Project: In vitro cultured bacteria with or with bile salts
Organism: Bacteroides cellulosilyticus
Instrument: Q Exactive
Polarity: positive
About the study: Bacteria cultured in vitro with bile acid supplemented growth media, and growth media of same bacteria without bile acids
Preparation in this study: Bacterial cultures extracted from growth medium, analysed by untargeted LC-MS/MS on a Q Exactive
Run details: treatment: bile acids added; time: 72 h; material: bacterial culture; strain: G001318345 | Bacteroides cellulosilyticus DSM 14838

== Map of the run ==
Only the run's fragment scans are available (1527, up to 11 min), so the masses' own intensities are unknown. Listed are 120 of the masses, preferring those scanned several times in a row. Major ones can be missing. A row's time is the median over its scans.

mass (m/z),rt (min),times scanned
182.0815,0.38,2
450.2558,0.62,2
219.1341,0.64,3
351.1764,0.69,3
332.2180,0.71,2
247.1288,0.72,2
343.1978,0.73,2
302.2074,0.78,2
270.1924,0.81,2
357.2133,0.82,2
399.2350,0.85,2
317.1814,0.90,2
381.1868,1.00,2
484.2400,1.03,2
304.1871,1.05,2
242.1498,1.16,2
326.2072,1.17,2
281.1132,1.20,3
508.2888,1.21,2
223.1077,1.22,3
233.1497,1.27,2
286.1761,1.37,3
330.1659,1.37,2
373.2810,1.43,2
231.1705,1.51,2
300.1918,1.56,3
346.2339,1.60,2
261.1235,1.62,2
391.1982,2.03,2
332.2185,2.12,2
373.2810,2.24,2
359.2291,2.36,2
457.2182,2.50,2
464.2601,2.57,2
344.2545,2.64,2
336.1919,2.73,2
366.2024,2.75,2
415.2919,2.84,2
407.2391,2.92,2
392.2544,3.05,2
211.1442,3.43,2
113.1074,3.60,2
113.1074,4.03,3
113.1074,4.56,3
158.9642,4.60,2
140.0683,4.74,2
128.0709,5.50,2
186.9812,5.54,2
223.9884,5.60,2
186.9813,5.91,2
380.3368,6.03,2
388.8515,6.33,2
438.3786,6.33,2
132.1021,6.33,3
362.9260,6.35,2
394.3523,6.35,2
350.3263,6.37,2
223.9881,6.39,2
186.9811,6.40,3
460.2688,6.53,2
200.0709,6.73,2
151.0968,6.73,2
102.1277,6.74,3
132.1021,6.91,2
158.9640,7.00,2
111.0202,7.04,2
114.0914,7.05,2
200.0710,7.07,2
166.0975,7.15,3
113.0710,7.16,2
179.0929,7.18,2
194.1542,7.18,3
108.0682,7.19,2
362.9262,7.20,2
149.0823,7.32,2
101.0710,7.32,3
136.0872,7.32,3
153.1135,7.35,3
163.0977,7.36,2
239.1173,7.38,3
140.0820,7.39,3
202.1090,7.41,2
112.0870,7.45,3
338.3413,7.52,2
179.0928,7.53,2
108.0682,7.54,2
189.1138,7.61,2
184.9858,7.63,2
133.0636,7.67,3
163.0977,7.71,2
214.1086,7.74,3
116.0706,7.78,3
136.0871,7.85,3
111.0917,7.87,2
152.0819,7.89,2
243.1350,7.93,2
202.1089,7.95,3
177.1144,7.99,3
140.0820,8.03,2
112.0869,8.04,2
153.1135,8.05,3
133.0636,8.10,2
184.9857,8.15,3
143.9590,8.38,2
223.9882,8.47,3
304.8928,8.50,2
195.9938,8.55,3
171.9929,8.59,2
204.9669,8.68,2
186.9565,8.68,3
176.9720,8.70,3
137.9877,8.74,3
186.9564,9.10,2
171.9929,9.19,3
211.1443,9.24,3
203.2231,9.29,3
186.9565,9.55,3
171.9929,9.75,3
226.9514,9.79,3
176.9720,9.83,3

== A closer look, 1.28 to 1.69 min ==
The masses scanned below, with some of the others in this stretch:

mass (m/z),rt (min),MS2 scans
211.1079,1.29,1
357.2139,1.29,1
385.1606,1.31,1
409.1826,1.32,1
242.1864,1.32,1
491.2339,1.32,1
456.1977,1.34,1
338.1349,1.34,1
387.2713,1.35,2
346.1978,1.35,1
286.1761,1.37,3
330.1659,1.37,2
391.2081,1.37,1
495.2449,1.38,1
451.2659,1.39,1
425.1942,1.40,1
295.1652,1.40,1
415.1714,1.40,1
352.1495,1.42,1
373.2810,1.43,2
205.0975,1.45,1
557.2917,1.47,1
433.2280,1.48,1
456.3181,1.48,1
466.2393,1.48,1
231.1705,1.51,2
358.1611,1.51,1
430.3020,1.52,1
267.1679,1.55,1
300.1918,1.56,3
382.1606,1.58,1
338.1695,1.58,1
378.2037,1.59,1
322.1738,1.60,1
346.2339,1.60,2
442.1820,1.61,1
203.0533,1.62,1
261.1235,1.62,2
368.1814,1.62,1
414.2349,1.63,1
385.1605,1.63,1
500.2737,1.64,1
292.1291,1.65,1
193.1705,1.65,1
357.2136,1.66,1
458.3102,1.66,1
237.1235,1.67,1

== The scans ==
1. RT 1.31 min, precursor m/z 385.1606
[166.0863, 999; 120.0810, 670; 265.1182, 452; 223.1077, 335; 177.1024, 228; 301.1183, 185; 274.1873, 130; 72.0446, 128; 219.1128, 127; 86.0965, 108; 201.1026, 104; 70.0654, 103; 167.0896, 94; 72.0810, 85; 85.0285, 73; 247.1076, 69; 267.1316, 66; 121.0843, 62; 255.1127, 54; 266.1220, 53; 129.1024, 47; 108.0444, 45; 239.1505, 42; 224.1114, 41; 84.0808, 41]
Ion C17H25N2O8+, likely [M+H]+ of C17H24N2O8; structure open. Confidence 0.99.
Candidates for C17H24N2O8 [M+H]+, with the chance of each: O=C(CNC1OC(CO)C(O)C(O)C1O)NC(Cc1ccccc1)C(=O)O (in silico) (0.15); NCC(=O)NC(Cc1ccccc1)C(=O)OC1OC(CO)C(O)C(O)C1O (in silico) (0.03); none of these (0.82)
Peaks: m/z 301.1183 C16H17N2O4+; m/z 265.1182 C13H17N2O4+; m/z 255.1127 C15H15N2O2+; m/z 247.1076 C13H15N2O3+; m/z 223.1077 C11H15N2O3+; m/z 219.1128 C12H15N2O2+; m/z 201.1026 C12H13N2O+; m/z 177.1024 C10H13N2O+; m/z 166.0863 C9H12NO2+; m/z 129.1024 C6H13N2O+; m/z 120.0810 C8H10N+; m/z 108.0444 C6H6NO+; m/z 86.0965 C5H12N+; m/z 85.0285 C4H5O2+; m/z 84.0808 C5H10N+; m/z 72.0810 C4H10N+; m/z 72.0446 C3H6NO+; m/z 70.0654 C4H8N+

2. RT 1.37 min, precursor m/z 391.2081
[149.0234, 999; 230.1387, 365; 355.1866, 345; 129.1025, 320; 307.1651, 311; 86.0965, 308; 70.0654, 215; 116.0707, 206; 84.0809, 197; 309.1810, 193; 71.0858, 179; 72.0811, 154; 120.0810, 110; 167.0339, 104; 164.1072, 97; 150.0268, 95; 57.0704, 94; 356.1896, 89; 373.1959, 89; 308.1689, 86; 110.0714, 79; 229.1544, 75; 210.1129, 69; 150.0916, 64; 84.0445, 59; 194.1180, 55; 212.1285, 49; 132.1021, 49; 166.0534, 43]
Best ion formula, uncertain: C17H31N2O8+. This spectrum alone may not be enough to confirm it. Confidence 0.57.
Peaks: m/z 373.1959 C17H29N2O7+ (loss of H2O); m/z 355.1866 C17H27N2O6+ (loss of 2 H2O); m/z 309.1810 C16H25N2O4+; m/z 307.1651 C16H23N2O4+; m/z 230.1387 C11H20NO4+; m/z 229.1544 C11H21N2O3+; m/z 212.1285 C11H18NO3+; m/z 210.1129 C11H16NO3+; m/z 194.1180 C11H16NO2+; m/z 167.0339 C8H7O4+; m/z 164.1072 C10H14NO+; m/z 150.0916 C9H12NO+; m/z 149.0234 C8H5O3+; m/z 132.1021 C6H14NO2+; m/z 129.1025 C6H13N2O+; m/z 120.0810 C8H10N+; m/z 116.0707 C5H10NO2+; m/z 86.0965 C5H12N+; m/z 84.0809 C5H10N+; m/z 84.0445 C4H6NO+; m/z 72.0811 C4H10N+; m/z 71.0858 C5H11+; m/z 70.0654 C4H8N+; m/z 57.0704 C4H9+

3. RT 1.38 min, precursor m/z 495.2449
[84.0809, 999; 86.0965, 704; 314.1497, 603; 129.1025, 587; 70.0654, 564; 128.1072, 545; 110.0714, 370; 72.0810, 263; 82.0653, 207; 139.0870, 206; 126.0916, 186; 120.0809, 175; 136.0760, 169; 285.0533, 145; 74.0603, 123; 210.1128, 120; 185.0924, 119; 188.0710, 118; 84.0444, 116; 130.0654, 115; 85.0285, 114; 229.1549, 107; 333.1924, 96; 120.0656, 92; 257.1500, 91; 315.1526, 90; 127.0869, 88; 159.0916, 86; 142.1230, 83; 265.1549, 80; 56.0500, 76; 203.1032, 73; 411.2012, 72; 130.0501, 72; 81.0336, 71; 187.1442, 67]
Ranked ion formulas (unconfirmed): C23H35N4O8+ 0.24. Small ions: 159.0916 C10H11N2+, 142.1230 C8H16NO+, 139.0870 C7H11N2O+, 136.0760 C8H10NO+, 130.0654 C9H8N+, 130.0501 C5H8NO3+, 129.1025 C6H13N2O+, 128.1072 C7H14NO+, 127.0869 C6H11N2O+, 126.0916 C7H12NO+, 120.0809 C8H10N+, 120.0656 C4H10NO3+, 110.0714 C5H8N3+, 86.0965 C5H12N+, 85.0285 C4H5O2+, 84.0809 C5H10N+, 84.0444 C4H6NO+, 82.0653 C5H8N+, 81.0336 C5H5O+, 74.0603 C3H8NO+, 72.0810 C4H10N+, 70.0654 C4H8N+, 56.0500 C3H6N+.

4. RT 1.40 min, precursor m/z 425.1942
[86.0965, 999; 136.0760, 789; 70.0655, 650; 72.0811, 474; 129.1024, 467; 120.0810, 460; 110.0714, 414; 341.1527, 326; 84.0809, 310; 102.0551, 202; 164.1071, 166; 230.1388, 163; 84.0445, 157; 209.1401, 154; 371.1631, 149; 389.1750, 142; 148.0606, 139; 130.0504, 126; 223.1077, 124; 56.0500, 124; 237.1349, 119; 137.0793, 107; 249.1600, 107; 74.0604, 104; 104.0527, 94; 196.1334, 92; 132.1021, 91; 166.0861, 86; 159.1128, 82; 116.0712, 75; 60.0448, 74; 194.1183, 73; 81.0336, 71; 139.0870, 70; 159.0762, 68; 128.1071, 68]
Precursor loses 3 H2O to 371.1631. Small ions: 164.1071 C10H14NO+, 159.1128 C7H15N2O2+, 159.0762 C6H11N2O3+, 148.0606 C5H10NO4+, 139.0870 C7H11N2O+, 136.0760 C8H10NO+, 132.1021 C6H14NO2+, 130.0504 C5H8NO3+, 129.1024 C6H13N2O+, 128.1071 C7H14NO+, 120.0810 C8H10N+, 116.0712 C5H10NO2+, 110.0714 C5H8N3+, 102.0551 C4H8NO2+, 86.0965 C5H12N+, 84.0809 C5H10N+, 84.0445 C4H6NO+, 81.0336 C5H5O+, 74.0604 C3H8NO+, 72.0811 C4H10N+, 70.0655 C4H8N+, 60.0448 C2H6NO+, 56.0500 C3H6N+.

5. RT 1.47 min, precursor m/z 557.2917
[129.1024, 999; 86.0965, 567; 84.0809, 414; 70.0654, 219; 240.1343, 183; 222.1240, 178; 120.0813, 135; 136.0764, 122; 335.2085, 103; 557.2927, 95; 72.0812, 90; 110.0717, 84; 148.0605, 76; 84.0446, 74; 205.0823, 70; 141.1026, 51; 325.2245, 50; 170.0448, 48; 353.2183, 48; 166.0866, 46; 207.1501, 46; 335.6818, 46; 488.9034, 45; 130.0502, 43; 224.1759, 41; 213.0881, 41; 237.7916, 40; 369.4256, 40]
Composition C24H41N6O9+; not identified further. Confidence 0.94. Likely class: Polypeptides.
Peaks: m/z 557.2927 precursor; m/z 335.2085 C17H27N4O3+; m/z 325.2245 C16H29N4O3+; m/z 240.1343 C11H18N3O3+; m/z 224.1759 C12H22N3O+; m/z 222.1240 C11H16N3O2+; m/z 207.1501 C12H19N2O+; m/z 205.0823 C7H13N2O5+; m/z 170.0448 C7H8NO4+; m/z 166.0866 C9H12NO2+; m/z 148.0605 C5H10NO4+; m/z 141.1026 C7H13N2O+; m/z 136.0764 C8H10NO+; m/z 130.0502 C5H8NO3+; m/z 129.1024 C6H13N2O+; m/z 120.0813 C8H10N+; m/z 110.0717 C5H8N3+; m/z 86.0965 C5H12N+; m/z 84.0809 C5H10N+; m/z 84.0446 C4H6NO+; m/z 72.0812 C4H10N+; m/z 70.0654 C4H8N+

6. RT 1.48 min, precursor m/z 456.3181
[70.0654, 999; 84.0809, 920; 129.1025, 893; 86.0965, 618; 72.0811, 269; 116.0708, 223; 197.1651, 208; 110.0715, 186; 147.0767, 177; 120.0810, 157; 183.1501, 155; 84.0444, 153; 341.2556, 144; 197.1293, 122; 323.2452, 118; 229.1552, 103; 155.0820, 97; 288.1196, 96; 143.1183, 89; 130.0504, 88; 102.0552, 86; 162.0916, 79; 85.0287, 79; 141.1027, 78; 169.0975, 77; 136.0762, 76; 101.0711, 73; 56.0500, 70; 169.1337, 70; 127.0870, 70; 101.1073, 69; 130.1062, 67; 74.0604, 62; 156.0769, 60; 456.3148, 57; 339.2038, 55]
Ion C22H42N5O5+, likely [M+H]+ of C22H41N5O5; structure open. Confidence 0.94.
Candidates for C22H41N5O5 [M+H]+, with the chance of each: CC(C)CC(NC(=O)C(NC(=O)C(N)CCCCN)C(C)C)C(=O)N1CCCC1C(=O)O (in silico) (0.07); CCC(C)C(NC(=O)C(NC(=O)C(N)CCCCN)C(C)C)C(=O)N1CCCC1C(=O)O (in silico) (0.06); none of these (0.87)
Peaks: m/z 456.3148 precursor; m/z 341.2556 C17H33N4O3+; m/z 339.2038 C16H27N4O4+; m/z 323.2452 C17H31N4O2+; m/z 229.1552 C11H21N2O3+; m/z 197.1651 C11H21N2O+; m/z 197.1293 C10H17N2O2+; m/z 183.1501 C10H19N2O+; m/z 169.1337 C9H17N2O+; m/z 169.0975 C8H13N2O2+; m/z 162.0916 C10H12NO+; m/z 156.0769 C6H10N3O2+; m/z 155.0820 C7H11N2O2+; m/z 147.0767 C5H11N2O3+; m/z 143.1183 C7H15N2O+; m/z 141.1027 C7H13N2O+; m/z 136.0762 C8H10NO+; m/z 130.0504 C5H8NO3+; m/z 129.1025 C6H13N2O+; m/z 127.0870 C6H11N2O+; m/z 120.0810 C8H10N+; m/z 116.0708 C5H10NO2+; m/z 110.0715 C5H8N3+; m/z 102.0552 C4H8NO2+; m/z 101.1073 C5H13N2+; m/z 101.0711 C4H9N2O+; m/z 86.0965 C5H12N+; m/z 85.0287 C4H5O2+; m/z 84.0809 C5H10N+; m/z 84.0444 C4H6NO+; m/z 74.0604 C3H8NO+; m/z 72.0811 C4H10N+; m/z 70.0654 C4H8N+; m/z 56.0500 C3H6N+

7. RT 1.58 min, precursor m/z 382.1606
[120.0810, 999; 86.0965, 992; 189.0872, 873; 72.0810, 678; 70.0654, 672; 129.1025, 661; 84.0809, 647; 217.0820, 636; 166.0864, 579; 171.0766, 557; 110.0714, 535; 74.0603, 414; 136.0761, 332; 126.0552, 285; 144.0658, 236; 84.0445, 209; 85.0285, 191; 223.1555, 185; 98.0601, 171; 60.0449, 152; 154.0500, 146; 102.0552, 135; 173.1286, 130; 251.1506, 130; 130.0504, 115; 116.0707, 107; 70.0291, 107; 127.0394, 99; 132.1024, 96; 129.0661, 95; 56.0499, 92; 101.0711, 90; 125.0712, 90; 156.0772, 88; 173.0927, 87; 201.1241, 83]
Ion C17H24N3O7+, likely [M+H]+ of C17H23N3O7; structure open. Confidence 0.97.
Candidates for C17H23N3O7 [M+H]+, with the chance of each: Thr-Asp-Phe, CC(O)C(N)C(=O)NC(CC(=O)O)C(=O)NC(Cc1ccccc1)C(=O)O (0.11); Asp-Thr-Phe, CC(O)C(NC(=O)C(N)CC(=O)O)C(=O)NC(Cc1ccccc1)C(=O)O (0.07); Glu-Ser-Phe, NC(CCC(=O)O)C(=O)NC(CO)C(=O)NC(Cc1ccccc1)C(=O)O (0.03); none of these (0.79)
Peaks: m/z 217.0820 C8H13N2O5+; m/z 201.1241 C9H17N2O3+; m/z 189.0872 C7H13N2O4+; m/z 173.1286 C8H17N2O2+; m/z 173.0927 C7H13N2O3+; m/z 171.0766 C7H11N2O3+; m/z 166.0864 C9H12NO2+; m/z 156.0772 C6H10N3O2+; m/z 154.0500 C7H8NO3+; m/z 144.0658 C6H10NO3+; m/z 136.0761 C8H10NO+; m/z 132.1024 C6H14NO2+; m/z 130.0504 C5H8NO3+; m/z 129.1025 C6H13N2O+; m/z 129.0661 C5H9N2O2+; m/z 127.0394 C6H7O3+; m/z 126.0552 C6H8NO2+; m/z 125.0712 C6H9N2O+; m/z 120.0810 C8H10N+; m/z 116.0707 C5H10NO2+; m/z 110.0714 C5H8N3+; m/z 102.0552 C4H8NO2+; m/z 101.0711 C4H9N2O+; m/z 98.0601 C5H8NO+; m/z 86.0965 C5H12N+; m/z 85.0285 C4H5O2+; m/z 84.0809 C5H10N+; m/z 84.0445 C4H6NO+; m/z 74.0603 C3H8NO+; m/z 72.0810 C4H10N+; m/z 70.0654 C4H8N+; m/z 70.0291 C3H4NO+; m/z 60.0449 C2H6NO+; m/z 56.0499 C3H6N+

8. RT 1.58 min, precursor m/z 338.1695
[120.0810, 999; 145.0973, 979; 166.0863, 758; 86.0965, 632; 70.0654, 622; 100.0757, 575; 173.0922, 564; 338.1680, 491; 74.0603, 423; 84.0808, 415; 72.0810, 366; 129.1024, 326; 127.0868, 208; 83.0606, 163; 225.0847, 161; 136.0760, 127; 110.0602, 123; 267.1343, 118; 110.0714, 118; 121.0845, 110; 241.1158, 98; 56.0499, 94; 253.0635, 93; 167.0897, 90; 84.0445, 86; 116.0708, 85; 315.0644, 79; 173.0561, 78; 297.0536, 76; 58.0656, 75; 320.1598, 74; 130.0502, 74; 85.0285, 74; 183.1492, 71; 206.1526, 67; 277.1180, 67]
[M+H]+ of C16H23N3O5; a weak lead is Thr-Ala-Phe, CC(NC(=O)C(N)C(C)O)C(=O)NC(Cc1ccccc1)C(=O)O or something close to it. Confidence 0.52.
Candidates for C16H23N3O5 [M+H]+, with the chance of each: Thr-Ala-Phe, CC(NC(=O)C(N)C(C)O)C(=O)NC(Cc1ccccc1)C(=O)O (0.27); Ala-Thr-Phe, CC(N)C(=O)NC(C(=O)NC(Cc1ccccc1)C(=O)O)C(C)O (0.05); none of these (0.68)
Peaks: m/z 338.1680 precursor; m/z 320.1598 C16H22N3O4+ (loss of H2O); m/z 277.1180 C14H17N2O4+ (loss of C2H7NO); m/z 267.1343 C13H19N2O4+ (loss of C3H5NO); m/z 183.1492 C10H19N2O+; m/z 173.0922 C7H13N2O3+; m/z 173.0561 C6H9N2O4+; m/z 166.0863 C9H12NO2+; m/z 145.0973 C6H13N2O2+; m/z 136.0760 C8H10NO+; m/z 130.0502 C5H8NO3+; m/z 129.1024 C6H13N2O+; m/z 127.0868 C6H11N2O+; m/z 120.0810 C8H10N+; m/z 116.0708 C5H10NO2+; m/z 110.0714 C5H8N3+; m/z 110.0602 C6H8NO+; m/z 100.0757 C5H10NO+; m/z 86.0965 C5H12N+; m/z 85.0285 C4H5O2+; m/z 84.0808 C5H10N+; m/z 84.0445 C4H6NO+; m/z 83.0606 C4H7N2+; m/z 74.0603 C3H8NO+; m/z 72.0810 C4H10N+; m/z 70.0654 C4H8N+; m/z 58.0656 C3H8N+; m/z 56.0499 C3H6N+

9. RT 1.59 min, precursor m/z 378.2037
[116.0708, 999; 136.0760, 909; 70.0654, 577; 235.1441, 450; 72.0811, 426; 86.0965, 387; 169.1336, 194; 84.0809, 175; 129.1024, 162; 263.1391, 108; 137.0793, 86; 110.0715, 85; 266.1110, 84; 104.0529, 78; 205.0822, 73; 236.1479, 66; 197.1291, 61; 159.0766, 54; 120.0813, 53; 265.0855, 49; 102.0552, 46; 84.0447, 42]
Ion C19H28N3O5+, likely [M+H]+ of C19H27N3O5; structure open. Confidence 0.95.
Candidates for C19H27N3O5 [M+H]+, with the chance of each: Val-Tyr-Pro, CC(C)C(N)C(=O)NC(Cc1ccc(O)cc1)C(=O)N1CCCC1C(=O)O (0.27); Tyr-Val-Pro, CC(C)C(NC(=O)C(N)Cc1ccc(O)cc1)C(=O)N1CCCC1C(=O)O (0.20); none of these (0.53)
Peaks: m/z 263.1391 C14H19N2O3+; m/z 235.1441 C13H19N2O2+; m/z 205.0822 C7H13N2O5+; m/z 197.1291 C10H17N2O2+; m/z 169.1336 C9H17N2O+; m/z 159.0766 C6H11N2O3+; m/z 136.0760 C8H10NO+; m/z 129.1024 C6H13N2O+; m/z 120.0813 C8H10N+; m/z 116.0708 C5H10NO2+; m/z 110.0715 C5H8N3+; m/z 102.0552 C4H8NO2+; m/z 86.0965 C5H12N+; m/z 84.0809 C5H10N+; m/z 84.0447 C4H6NO+; m/z 72.0811 C4H10N+; m/z 70.0654 C4H8N+

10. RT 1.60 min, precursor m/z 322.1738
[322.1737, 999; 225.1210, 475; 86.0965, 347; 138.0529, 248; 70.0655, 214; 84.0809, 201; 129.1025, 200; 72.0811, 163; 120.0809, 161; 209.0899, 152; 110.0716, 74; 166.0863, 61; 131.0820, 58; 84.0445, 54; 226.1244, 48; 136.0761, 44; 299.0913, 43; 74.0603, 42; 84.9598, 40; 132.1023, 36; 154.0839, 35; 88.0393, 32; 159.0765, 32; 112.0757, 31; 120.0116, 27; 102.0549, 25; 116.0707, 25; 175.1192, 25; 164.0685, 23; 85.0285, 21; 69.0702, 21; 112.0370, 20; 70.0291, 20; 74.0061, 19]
Ion C14H25N3NaO4+, likely [M+Na]+ of C14H25N3O4; structure open. Confidence 0.90.
Candidates for C14H25N3O4 [M+Na]+, with the chance of each: Leu-Ala-Pro, CC(C)CC(N)C(=O)NC(C)C(=O)N1CCCC1C(=O)O (0.16); Ile-Ala-Pro, CCC(C)C(N)C(=O)NC(C)C(=O)N1CCCC1C(=O)O (0.15); none of these (0.69)
Peaks: m/z 322.1737 precursor; m/z 225.1210 C9H18N2NaO3+ (loss of C5H7NO); m/z 209.0899 C8H14N2NaO3+; m/z 166.0863 C9H12NO2+; m/z 164.0685 C7H11NNaO2+; m/z 159.0765 C6H11N2O3+; m/z 154.0839 C6H13NNaO2+; m/z 138.0529 C5H9NNaO2+; m/z 136.0761 C8H10NO+; m/z 132.1023 C6H14NO2+; m/z 131.0820 C5H11N2O2+; m/z 129.1025 C6H13N2O+; m/z 120.0809 C8H10N+; m/z 116.0707 C5H10NO2+; m/z 112.0757 C6H10NO+; m/z 112.0370 C3H7NNaO2+; m/z 110.0716 C5H8N3+; m/z 102.0549 C4H8NO2+; m/z 88.0393 C3H6NO2+; m/z 86.0965 C5H12N+; m/z 85.0285 C4H5O2+; m/z 84.0809 C5H10N+; m/z 84.0445 C4H6NO+; m/z 74.0603 C3H8NO+; m/z 72.0811 C4H10N+; m/z 70.0655 C4H8N+; m/z 70.0291 C3H4NO+; m/z 69.0702 C5H9+

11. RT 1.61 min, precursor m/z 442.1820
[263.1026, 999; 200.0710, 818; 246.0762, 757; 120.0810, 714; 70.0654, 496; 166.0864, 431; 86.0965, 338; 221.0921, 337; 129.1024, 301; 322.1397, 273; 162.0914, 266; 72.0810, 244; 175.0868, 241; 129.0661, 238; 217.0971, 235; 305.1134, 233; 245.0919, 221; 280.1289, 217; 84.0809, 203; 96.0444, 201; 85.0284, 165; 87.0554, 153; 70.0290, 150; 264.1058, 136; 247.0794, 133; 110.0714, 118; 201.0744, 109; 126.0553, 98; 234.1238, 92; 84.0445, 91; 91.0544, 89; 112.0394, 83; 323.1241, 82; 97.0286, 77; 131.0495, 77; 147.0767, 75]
Ion C19H28N3O9+, likely [M+H]+ of C19H27N3O9; structure open. Confidence 0.86.
Candidates for C19H27N3O9 [M+H]+, with the chance of each: NC(CC(=O)NC1OC(CO)C(O)C(O)C1O)C(=O)NC(Cc1ccccc1)C(=O)O (in silico) (0.10); NC(=O)CC(N)C(=O)NC(Cc1ccccc1)C(=O)OC1OC(CO)C(O)C(O)C1O (in silico) (0.03); none of these (0.87)
Peaks: m/z 323.1241 C15H19N2O6+; m/z 322.1397 C15H20N3O5+; m/z 305.1134 C15H17N2O5+; m/z 280.1289 C13H18N3O4+; m/z 263.1026 C13H15N2O4+; m/z 246.0762 C13H12NO4+; m/z 245.0919 C13H13N2O3+; m/z 234.1238 C12H16N3O2+; m/z 221.0921 C11H13N2O3+; m/z 217.0971 C12H13N2O2+; m/z 200.0710 C12H10NO2+; m/z 175.0868 C10H11N2O+; m/z 166.0864 C9H12NO2+; m/z 162.0914 C10H12NO+; m/z 147.0767 C5H11N2O3+; m/z 131.0495 C9H7O+; m/z 129.1024 C6H13N2O+; m/z 129.0661 C5H9N2O2+; m/z 126.0553 C6H8NO2+; m/z 120.0810 C8H10N+; m/z 112.0394 C5H6NO2+; m/z 110.0714 C5H8N3+; m/z 97.0286 C5H5O2+; m/z 96.0444 C5H6NO+; m/z 91.0544 C7H7+; m/z 87.0554 C3H7N2O+; m/z 86.0965 C5H12N+; m/z 85.0284 C4H5O2+; m/z 84.0809 C5H10N+; m/z 84.0445 C4H6NO+; m/z 72.0810 C4H10N+; m/z 70.0654 C4H8N+; m/z 70.0290 C3H4NO+

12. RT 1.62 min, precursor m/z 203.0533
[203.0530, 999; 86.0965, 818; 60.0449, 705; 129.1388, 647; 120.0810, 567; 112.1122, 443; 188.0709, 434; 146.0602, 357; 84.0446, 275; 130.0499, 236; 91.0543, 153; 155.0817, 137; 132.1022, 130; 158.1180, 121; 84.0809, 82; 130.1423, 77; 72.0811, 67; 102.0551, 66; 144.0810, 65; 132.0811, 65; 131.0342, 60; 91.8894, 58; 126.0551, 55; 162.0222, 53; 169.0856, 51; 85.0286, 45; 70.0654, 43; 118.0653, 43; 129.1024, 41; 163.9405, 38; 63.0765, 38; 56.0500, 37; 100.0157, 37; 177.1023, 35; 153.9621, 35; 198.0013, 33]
Small ions: 131.0342 C5H7O4+, 130.0499 C5H8NO3+, 126.0551 C6H8NO2+, 91.0543 C7H7+, 85.0286 C4H5O2+, 84.0446 C4H6NO+, 60.0449 C2H6NO+.

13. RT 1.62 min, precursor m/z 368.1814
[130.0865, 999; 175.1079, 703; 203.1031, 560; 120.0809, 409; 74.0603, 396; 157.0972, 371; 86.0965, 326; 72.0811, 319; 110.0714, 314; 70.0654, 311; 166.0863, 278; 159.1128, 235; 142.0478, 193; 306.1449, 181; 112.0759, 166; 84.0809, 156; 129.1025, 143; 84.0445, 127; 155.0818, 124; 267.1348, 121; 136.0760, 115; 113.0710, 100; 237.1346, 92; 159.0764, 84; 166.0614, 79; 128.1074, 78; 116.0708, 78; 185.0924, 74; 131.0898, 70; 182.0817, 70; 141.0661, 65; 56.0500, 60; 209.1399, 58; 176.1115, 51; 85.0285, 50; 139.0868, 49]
[M+H]+ of C17H25N3O6; a weak lead is Thr-Thr-Phe, CC(O)C(N)C(=O)NC(C(=O)NC(Cc1ccccc1)C(=O)O)C(C)O or something close to it. Confidence 0.68.
Peaks: m/z 306.1449 C15H20N3O4+ (loss of C2H6O2); m/z 267.1348 C13H19N2O4+; m/z 203.1031 C8H15N2O4+; m/z 185.0924 C8H13N2O3+; m/z 182.0817 C9H12NO3+; m/z 175.1079 C7H15N2O3+; m/z 166.0863 C9H12NO2+; m/z 166.0614 C7H8N3O2+; m/z 159.1128 C7H15N2O2+; m/z 159.0764 C6H11N2O3+; m/z 157.0972 C7H13N2O2+; m/z 155.0818 C7H11N2O2+; m/z 141.0661 C6H9N2O2+; m/z 139.0868 C7H11N2O+; m/z 136.0760 C8H10NO+; m/z 130.0865 C6H12NO2+; m/z 129.1025 C6H13N2O+; m/z 128.1074 C7H14NO+; m/z 120.0809 C8H10N+; m/z 116.0708 C5H10NO2+; m/z 113.0710 C5H9N2O+; m/z 112.0759 C6H10NO+; m/z 110.0714 C5H8N3+; m/z 86.0965 C5H12N+; m/z 85.0285 C4H5O2+; m/z 84.0809 C5H10N+; m/z 84.0445 C4H6NO+; m/z 74.0603 C3H8NO+; m/z 72.0811 C4H10N+; m/z 70.0654 C4H8N+; m/z 56.0500 C3H6N+

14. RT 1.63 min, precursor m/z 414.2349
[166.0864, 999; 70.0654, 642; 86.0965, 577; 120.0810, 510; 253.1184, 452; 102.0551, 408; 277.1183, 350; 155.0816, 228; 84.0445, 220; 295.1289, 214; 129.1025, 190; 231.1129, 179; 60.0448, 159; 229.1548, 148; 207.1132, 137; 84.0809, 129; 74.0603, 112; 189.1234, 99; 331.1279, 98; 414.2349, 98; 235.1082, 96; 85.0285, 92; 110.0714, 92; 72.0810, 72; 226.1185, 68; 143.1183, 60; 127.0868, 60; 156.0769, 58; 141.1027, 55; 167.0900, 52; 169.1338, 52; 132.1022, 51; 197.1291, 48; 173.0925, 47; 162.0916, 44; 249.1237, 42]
Ion C18H32N5O6+, likely [M+H]+ of C18H31N5O6; structure open. Confidence 0.78.
Peaks: m/z 414.2349 precursor; m/z 295.1289 C14H19N2O5+; m/z 253.1184 C12H17N2O4+; m/z 249.1237 C13H17N2O3+; m/z 235.1082 C12H15N2O3+; m/z 229.1548 C11H21N2O3+; m/z 226.1185 C10H16N3O3+; m/z 207.1132 C11H15N2O2+; m/z 197.1291 C10H17N2O2+; m/z 189.1234 C8H17N2O3+; m/z 173.0925 C7H13N2O3+; m/z 169.1338 C9H17N2O+; m/z 166.0864 C9H12NO2+; m/z 162.0916 C10H12NO+; m/z 156.0769 C6H10N3O2+; m/z 155.0816 C7H11N2O2+; m/z 143.1183 C7H15N2O+; m/z 141.1027 C7H13N2O+; m/z 132.1022 C6H14NO2+; m/z 129.1025 C6H13N2O+; m/z 127.0868 C6H11N2O+; m/z 120.0810 C8H10N+; m/z 110.0714 C5H8N3+; m/z 102.0551 C4H8NO2+; m/z 86.0965 C5H12N+; m/z 85.0285 C4H5O2+; m/z 84.0809 C5H10N+; m/z 84.0445 C4H6NO+; m/z 74.0603 C3H8NO+; m/z 72.0810 C4H10N+; m/z 70.0654 C4H8N+; m/z 60.0448 C2H6NO+

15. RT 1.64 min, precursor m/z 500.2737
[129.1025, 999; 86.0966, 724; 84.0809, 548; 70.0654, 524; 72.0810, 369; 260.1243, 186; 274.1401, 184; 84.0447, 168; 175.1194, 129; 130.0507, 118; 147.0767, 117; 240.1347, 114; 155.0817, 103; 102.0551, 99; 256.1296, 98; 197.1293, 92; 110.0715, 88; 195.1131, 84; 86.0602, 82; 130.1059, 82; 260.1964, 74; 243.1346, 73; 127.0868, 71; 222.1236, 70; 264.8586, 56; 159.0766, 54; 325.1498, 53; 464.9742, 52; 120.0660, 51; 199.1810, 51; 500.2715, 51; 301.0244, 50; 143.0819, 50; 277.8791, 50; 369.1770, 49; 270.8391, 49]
Best ion formula, uncertain: C22H38N5O8+. Confidence 0.66.
Peaks: m/z 500.2715 precursor; m/z 369.1770 C16H25N4O6+; m/z 325.1498 C14H21N4O5+; m/z 274.1401 C11H20N3O5+; m/z 260.1964 C12H26N3O3+; m/z 260.1243 C10H18N3O5+; m/z 256.1296 C11H18N3O4+; m/z 243.1346 C11H19N2O4+; m/z 240.1347 C11H18N3O3+; m/z 222.1236 C11H16N3O2+; m/z 199.1810 C11H23N2O+; m/z 197.1293 C10H17N2O2+; m/z 195.1131 C10H15N2O2+; m/z 175.1194 C6H15N4O2+; m/z 159.0766 C6H11N2O3+; m/z 155.0817 C7H11N2O2+; m/z 147.0767 C5H11N2O3+; m/z 143.0819 C6H11N2O2+; m/z 130.0507 C5H8NO3+; m/z 129.1025 C6H13N2O+; m/z 127.0868 C6H11N2O+; m/z 120.0660 C4H10NO3+; m/z 110.0715 C5H8N3+; m/z 102.0551 C4H8NO2+; m/z 86.0966 C5H12N+; m/z 86.0602 C4H8NO+; m/z 84.0809 C5H10N+; m/z 84.0447 C4H6NO+; m/z 72.0810 C4H10N+; m/z 70.0654 C4H8N+

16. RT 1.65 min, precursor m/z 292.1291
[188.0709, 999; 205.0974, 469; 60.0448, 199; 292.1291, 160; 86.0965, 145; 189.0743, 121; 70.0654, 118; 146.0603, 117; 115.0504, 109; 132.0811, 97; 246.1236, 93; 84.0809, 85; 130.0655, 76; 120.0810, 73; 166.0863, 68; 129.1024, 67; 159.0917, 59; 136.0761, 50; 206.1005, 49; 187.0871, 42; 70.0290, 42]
Likely NC(CO)C(=O)NC(Cc1c[nH]c2ccccc12)C(=O)O or a close isomer (C14H17N3O4, [M+H]+). Confidence 0.73.
Peaks: m/z 292.1291 precursor; m/z 246.1236 C13H16N3O2+ (loss of CH2O2); m/z 205.0974 C11H13N2O2+ (loss of C3H5NO2); m/z 188.0709 C11H10NO2+; m/z 187.0871 C11H11N2O+; m/z 166.0863 C9H12NO2+; m/z 159.0917 C10H11N2+; m/z 146.0603 C9H8NO+; m/z 136.0761 C8H10NO+; m/z 132.0811 C9H10N+; m/z 130.0655 C9H8N+; m/z 129.1024 C6H13N2O+; m/z 120.0810 C8H10N+; m/z 115.0504 C4H7N2O2+; m/z 86.0965 C5H12N+; m/z 84.0809 C5H10N+; m/z 70.0654 C4H8N+; m/z 70.0290 C3H4NO+; m/z 60.0448 C2H6NO+

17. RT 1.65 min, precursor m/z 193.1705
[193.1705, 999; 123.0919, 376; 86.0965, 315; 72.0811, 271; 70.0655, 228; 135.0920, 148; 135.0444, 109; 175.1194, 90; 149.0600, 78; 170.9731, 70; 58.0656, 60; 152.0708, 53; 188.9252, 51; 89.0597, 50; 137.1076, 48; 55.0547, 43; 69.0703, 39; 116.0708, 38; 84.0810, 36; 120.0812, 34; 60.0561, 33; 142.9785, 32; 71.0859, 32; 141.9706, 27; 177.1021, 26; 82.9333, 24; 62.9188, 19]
Best ion formula, uncertain: C12H21N2+. This spectrum alone may not be enough to confirm it. Confidence 0.78.
Peaks: m/z 193.1705 precursor; m/z 137.1076 C8H13N2+ (loss of C4H8); m/z 135.0920 C8H11N2+ (loss of C4H10); m/z 123.0919 C7H11N2+ (loss of C5H10); m/z 120.0812 C8H10N+ (loss of C4H11N); m/z 86.0965 C5H12N+; m/z 84.0810 C5H10N+; m/z 72.0811 C4H10N+; m/z 71.0859 C5H11+; m/z 70.0655 C4H8N+; m/z 69.0703 C5H9+; m/z 58.0656 C3H8N+; m/z 55.0547 C4H7+

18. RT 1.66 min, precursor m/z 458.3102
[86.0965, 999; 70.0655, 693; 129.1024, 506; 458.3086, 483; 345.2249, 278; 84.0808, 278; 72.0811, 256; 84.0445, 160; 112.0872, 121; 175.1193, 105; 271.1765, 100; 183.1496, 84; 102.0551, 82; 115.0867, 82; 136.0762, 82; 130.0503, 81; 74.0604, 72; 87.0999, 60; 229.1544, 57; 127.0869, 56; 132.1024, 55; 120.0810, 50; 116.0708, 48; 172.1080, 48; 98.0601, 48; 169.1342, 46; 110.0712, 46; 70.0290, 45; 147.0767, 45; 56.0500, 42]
Best ion formula, uncertain: C20H40N7O5+. Confidence 0.72.
Peaks: m/z 458.3086 precursor; m/z 345.2249 C14H29N6O4+; m/z 271.1765 C12H23N4O3+; m/z 229.1544 C11H21N2O3+; m/z 183.1496 C10H19N2O+; m/z 175.1193 C6H15N4O2+; m/z 172.1080 C7H14N3O2+; m/z 169.1342 C9H17N2O+; m/z 147.0767 C5H11N2O3+; m/z 136.0762 C8H10NO+; m/z 132.1024 C6H14NO2+; m/z 130.0503 C5H8NO3+; m/z 129.1024 C6H13N2O+; m/z 127.0869 C6H11N2O+; m/z 120.0810 C8H10N+; m/z 116.0708 C5H10NO2+; m/z 115.0867 C5H11N2O+; m/z 112.0872 C5H10N3+; m/z 110.0712 C5H8N3+; m/z 102.0551 C4H8NO2+; m/z 98.0601 C5H8NO+; m/z 86.0965 C5H12N+; m/z 84.0808 C5H10N+; m/z 84.0445 C4H6NO+; m/z 74.0604 C3H8NO+; m/z 72.0811 C4H10N+; m/z 70.0655 C4H8N+; m/z 70.0290 C3H4NO+; m/z 56.0500 C3H6N+

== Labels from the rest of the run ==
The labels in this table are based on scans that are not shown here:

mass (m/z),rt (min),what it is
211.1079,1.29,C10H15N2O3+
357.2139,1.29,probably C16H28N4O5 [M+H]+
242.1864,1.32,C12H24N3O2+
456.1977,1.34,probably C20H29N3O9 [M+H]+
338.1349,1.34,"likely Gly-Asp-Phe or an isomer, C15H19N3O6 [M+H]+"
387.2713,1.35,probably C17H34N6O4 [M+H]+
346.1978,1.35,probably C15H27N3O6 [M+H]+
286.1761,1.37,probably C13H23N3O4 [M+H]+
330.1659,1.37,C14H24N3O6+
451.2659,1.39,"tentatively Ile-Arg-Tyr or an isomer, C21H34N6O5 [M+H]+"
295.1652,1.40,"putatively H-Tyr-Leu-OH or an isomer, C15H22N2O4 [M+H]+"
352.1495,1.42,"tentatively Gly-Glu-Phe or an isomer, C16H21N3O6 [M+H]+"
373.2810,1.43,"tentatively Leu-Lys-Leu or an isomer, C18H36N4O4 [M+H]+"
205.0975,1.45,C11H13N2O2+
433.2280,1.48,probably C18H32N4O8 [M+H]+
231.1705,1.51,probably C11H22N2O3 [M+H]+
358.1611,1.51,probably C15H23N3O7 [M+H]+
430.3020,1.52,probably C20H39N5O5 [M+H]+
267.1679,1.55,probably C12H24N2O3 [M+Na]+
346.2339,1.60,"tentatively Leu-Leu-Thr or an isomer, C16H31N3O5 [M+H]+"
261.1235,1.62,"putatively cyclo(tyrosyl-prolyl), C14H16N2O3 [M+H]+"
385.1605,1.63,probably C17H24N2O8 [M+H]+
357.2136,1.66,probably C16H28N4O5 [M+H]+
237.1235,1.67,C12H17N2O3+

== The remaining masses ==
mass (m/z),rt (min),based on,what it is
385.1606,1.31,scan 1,probably C17H24N2O8 [M+H]+
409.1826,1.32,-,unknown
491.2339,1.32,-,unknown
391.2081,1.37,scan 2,tentatively C17H31N2O8+
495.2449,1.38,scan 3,unknown
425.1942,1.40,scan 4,unknown
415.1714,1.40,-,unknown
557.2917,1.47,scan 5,C24H41N6O9+
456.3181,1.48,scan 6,probably C22H41N5O5 [M+H]+
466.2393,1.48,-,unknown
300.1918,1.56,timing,probably [M+H]+ of the molecule that gives 322.1738 (C14H25N3O4)
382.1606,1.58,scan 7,probably C17H23N3O7 [M+H]+
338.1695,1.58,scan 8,"tentatively Thr-Ala-Phe or an isomer, C16H23N3O5 [M+H]+"
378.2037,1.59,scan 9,probably C19H27N3O5 [M+H]+
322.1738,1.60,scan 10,probably C14H25N3O4 [M+Na]+
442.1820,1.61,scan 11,probably C19H27N3O9 [M+H]+
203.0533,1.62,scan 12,unknown
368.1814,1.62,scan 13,"tentatively Thr-Thr-Phe or an isomer, C17H25N3O6 [M+H]+"
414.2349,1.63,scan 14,probably C18H31N5O6 [M+H]+
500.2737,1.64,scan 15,tentatively C22H38N5O8+
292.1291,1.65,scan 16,"likely NC(CO)C(=O)NC(Cc1c[nH]c2ccccc12)C(=O)O or an isomer, C14H17N3O4 [M+H]+"
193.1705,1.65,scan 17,tentatively C12H21N2+
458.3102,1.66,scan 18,tentatively C20H40N7O5+

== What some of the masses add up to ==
- At 1.60 min, 2 masses probably come from one molecule, C14H25N3O4: 322.1738 [M+Na]+ and 300.1918 [M+H]+.